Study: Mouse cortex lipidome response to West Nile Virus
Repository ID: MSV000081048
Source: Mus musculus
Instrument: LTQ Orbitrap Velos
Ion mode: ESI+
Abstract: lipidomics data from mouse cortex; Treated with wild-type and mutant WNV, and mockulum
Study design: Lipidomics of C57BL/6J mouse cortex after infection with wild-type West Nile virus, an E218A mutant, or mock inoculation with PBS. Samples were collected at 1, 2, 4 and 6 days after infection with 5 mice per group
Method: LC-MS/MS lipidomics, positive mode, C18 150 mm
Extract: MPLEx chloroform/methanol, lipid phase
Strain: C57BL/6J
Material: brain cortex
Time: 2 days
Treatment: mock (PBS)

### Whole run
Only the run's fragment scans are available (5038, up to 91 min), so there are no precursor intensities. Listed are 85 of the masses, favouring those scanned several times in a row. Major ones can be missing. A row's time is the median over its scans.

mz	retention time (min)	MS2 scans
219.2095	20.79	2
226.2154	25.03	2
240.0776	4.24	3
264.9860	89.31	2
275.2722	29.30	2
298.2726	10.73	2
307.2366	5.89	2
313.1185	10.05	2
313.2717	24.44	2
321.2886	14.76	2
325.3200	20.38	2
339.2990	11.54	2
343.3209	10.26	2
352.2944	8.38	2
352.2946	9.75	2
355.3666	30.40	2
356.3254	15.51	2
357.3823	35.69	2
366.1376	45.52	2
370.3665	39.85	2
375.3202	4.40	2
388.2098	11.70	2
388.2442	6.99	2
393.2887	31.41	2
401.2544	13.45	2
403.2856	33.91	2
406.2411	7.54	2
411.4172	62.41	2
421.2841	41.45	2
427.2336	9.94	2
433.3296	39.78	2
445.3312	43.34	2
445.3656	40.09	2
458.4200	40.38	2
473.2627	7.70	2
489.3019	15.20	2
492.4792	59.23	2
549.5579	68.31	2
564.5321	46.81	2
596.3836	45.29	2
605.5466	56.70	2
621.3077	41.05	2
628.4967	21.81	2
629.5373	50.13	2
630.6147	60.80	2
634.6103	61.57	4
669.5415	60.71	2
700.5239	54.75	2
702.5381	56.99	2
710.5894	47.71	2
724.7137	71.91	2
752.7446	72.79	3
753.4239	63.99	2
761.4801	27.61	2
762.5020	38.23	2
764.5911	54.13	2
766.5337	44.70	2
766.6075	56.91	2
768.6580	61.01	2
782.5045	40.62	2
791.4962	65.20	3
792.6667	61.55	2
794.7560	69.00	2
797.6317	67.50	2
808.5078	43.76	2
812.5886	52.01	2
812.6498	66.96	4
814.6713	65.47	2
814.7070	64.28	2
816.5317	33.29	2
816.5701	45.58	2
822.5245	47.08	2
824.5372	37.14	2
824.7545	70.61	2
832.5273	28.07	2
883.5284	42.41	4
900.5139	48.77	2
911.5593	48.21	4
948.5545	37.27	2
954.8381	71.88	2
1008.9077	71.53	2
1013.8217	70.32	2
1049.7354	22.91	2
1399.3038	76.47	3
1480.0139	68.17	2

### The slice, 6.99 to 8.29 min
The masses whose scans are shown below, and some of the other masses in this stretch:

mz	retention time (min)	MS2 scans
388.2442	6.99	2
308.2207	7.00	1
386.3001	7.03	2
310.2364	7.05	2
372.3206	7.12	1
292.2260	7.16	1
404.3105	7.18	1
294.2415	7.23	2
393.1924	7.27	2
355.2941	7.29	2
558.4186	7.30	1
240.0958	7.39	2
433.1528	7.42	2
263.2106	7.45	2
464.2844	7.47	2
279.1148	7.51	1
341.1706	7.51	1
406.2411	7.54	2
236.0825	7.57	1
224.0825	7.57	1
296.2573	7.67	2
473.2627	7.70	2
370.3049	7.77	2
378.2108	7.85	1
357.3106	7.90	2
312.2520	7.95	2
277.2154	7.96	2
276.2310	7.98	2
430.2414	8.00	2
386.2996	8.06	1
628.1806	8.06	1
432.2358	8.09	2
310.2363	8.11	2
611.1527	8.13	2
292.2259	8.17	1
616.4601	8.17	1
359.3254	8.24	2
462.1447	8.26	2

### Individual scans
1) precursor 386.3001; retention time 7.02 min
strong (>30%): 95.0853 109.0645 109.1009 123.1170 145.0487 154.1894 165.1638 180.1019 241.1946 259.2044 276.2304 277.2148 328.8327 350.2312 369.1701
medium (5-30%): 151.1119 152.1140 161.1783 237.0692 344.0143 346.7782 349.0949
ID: Fragments with one fitting formula: 165.1638 C12H21+, 151.1119 C10H15O+, 123.1170 C9H15+, 109.1009 C8H13+, 109.0645 C7H9O+, 95.0853 C7H11+.

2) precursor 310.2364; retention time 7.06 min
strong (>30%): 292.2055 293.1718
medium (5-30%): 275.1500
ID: The ion is C18H32NO3+. A better scan would help confirm this.

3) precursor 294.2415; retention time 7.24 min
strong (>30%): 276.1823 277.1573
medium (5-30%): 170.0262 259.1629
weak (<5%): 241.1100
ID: The ion is C18H32NO2+. A better scan would help confirm this. Some main peaks are unassigned, so the spectrum may be mixed.

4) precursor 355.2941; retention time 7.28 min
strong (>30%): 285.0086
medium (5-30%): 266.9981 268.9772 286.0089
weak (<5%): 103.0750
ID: Likely siloxane background ion.

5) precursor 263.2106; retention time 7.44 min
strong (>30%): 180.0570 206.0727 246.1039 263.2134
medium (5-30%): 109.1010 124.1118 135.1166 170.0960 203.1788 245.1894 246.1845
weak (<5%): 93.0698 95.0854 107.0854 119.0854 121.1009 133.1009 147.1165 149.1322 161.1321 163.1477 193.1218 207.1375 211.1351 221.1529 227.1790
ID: Precursor loses NH3 to 246.1845. Fragments with one fitting formula: 161.1321 C12H17+, 149.1322 C11H17+, 147.1165 C11H15+, 135.1166 C10H15+, 133.1009 C10H13+, 124.1118 C8H14N+, 121.1009 C9H13+, 109.1010 C8H13+.

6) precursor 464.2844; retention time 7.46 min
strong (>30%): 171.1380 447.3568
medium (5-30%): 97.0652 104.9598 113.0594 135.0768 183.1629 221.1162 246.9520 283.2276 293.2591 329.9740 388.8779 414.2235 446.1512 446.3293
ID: Fragments with one fitting formula: 171.1380 C10H19O2+, 113.0594 C6H9O2+, 97.0652 C6H9O+.

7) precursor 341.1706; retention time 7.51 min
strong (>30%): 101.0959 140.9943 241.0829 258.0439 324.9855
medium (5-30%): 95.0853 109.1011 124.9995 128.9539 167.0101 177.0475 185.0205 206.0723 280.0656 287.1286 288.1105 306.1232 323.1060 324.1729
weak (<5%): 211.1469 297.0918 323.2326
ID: Tentative composition C19H26NaO4+.
Assigned peaks: 241.0829 = C13H14NaO3+ | 211.1469 = C16H19+ | 185.0205 = C9H6NaO3+ | 109.1011 = C8H13+ | 101.0959 = C6H13O+ | 95.0853 = C7H11+

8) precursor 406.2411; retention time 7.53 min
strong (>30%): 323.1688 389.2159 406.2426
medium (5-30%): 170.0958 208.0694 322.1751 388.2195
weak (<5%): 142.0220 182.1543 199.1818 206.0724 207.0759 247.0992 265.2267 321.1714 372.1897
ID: Precursor loses NH3 to 389.2159. Fragments with one fitting formula: 170.0958 C12H12N+.

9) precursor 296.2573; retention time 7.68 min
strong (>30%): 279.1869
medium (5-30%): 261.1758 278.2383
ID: Tentative composition C18H34NO2+. Another ion of the same compound would help confirm this. Some main peaks are unassigned, so the spectrum may be mixed.

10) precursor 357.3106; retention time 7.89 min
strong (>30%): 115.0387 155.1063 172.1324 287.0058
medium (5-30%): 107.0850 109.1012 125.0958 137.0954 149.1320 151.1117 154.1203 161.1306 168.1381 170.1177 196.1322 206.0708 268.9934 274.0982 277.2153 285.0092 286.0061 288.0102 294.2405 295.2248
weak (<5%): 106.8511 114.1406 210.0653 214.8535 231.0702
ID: Fragments with one fitting formula: 170.1177 C9H16NO2+, 168.1381 C10H18NO+, 155.1063 C9H15O2+, 151.1117 C10H15O+, 149.1320 C11H17+, 125.0958 C8H13O+, 115.0387 C5H7O3+, 109.1012 C8H13+, 107.0850 C8H11+.

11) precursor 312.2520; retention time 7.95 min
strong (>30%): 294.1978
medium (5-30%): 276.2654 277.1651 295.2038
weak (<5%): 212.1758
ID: Tentative composition C18H34NO3+. Another ion of the same compound would help confirm this. Some main peaks are unassigned, so the spectrum may be mixed.

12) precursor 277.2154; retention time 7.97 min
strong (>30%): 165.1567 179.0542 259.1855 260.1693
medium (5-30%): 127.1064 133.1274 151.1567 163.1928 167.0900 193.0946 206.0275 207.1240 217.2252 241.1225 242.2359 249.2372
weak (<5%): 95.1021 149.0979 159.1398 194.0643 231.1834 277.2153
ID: Tentative composition C18H29O2+. A better scan would help confirm this. Some main peaks are unassigned, so the spectrum may be mixed.

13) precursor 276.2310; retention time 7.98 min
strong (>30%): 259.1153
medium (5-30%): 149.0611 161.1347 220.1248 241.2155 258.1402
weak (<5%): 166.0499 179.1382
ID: The ion is C18H30NO+. A better scan would help confirm this. Some main peaks are unassigned, so the spectrum may be mixed.

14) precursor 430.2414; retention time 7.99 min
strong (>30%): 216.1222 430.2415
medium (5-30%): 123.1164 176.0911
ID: Tentatively COC(=O)CCC(=O)OCCN1C(C)(C)CC(OC(=O)CCC(=O)OC)CC1(C)C (C21H35NO8, [M+H]+). Likely class: Carboxylic acids and derivatives.
Assigned peaks: 430.2415 = C21H36NO8+ (precursor) | 216.1222 = C10H18NO4+ | 176.0911 = C7H14NO4+ | 123.1164 = C9H15+
Ranked candidates for C21H35NO8 [M+H]+: COC(=O)CCC(=O)OCCN1C(C)(C)CC(OC(=O)CCC(=O)OC)CC1(C)C, p=0.69 | CC1(C)CC(OC(=O)CCCC(=O)O)CC(C)(C)N1CCOC(=O)CCCC(=O)O (in silico), p=0.03 | other, p=0.28

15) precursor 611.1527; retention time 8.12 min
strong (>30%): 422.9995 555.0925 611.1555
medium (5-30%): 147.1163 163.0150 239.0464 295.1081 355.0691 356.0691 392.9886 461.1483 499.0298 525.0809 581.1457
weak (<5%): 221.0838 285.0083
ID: Precursor loses C4H8 to 555.0925. Fragments with one fitting formula: 147.1163 C11H15+.

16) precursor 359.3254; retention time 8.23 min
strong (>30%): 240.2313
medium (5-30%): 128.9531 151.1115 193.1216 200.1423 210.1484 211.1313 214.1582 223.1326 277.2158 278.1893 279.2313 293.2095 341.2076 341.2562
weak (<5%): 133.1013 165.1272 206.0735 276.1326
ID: Fragments with one fitting formula: 151.1115 C10H15O+. Tentative formulas, best first: C20H43N2O3+ 0.10.

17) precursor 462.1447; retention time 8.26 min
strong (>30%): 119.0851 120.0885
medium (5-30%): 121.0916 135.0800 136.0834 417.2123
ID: Fragments with one fitting formula: 135.0800 C9H11O+, 119.0851 C9H11+.

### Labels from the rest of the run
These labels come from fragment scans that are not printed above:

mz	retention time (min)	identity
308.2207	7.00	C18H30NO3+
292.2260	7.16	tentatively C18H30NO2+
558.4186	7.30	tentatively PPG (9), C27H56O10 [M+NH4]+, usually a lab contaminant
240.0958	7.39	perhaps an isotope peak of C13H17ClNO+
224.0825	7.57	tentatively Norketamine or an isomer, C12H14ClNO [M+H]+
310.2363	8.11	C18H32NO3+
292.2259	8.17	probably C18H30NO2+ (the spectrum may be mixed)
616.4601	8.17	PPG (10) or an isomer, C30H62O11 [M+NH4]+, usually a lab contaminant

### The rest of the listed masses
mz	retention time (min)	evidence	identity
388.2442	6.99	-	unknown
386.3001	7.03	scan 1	unknown
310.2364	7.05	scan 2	probably C18H32NO3+
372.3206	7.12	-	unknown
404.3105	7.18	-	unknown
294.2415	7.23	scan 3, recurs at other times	probably C18H32NO2+ (the spectrum may be mixed) (perhaps background, or a peak's tail)
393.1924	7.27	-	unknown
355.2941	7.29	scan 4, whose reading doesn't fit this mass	unknown
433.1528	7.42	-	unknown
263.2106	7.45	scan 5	unknown
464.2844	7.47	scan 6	unknown
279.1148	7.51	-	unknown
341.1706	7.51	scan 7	tentatively C19H26NaO4+
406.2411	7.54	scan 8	unknown
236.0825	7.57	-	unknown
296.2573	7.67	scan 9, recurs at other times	tentatively C18H34NO2+ (the spectrum may be mixed) (perhaps background, or a peak's tail)
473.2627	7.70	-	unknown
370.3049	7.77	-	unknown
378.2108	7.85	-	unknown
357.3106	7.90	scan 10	unknown
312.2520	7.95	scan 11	tentatively C18H34NO3+ (the spectrum may be mixed)
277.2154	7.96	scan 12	tentatively C18H29O2+ (the spectrum may be mixed)
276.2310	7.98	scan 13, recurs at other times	probably C18H30NO+ (the spectrum may be mixed) (perhaps background, or a peak's tail)
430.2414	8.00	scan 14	tentatively COC(=O)CCC(=O)OCCN1C(C)(C)CC(OC(=O)CCC(=O)OC)CC1(C)C, C21H35NO8 [M+H]+, usually a lab contaminant
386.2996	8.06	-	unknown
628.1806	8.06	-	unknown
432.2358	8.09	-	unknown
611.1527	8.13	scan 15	unknown
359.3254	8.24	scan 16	unknown
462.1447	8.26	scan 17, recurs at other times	unknown (perhaps background, or a peak's tail)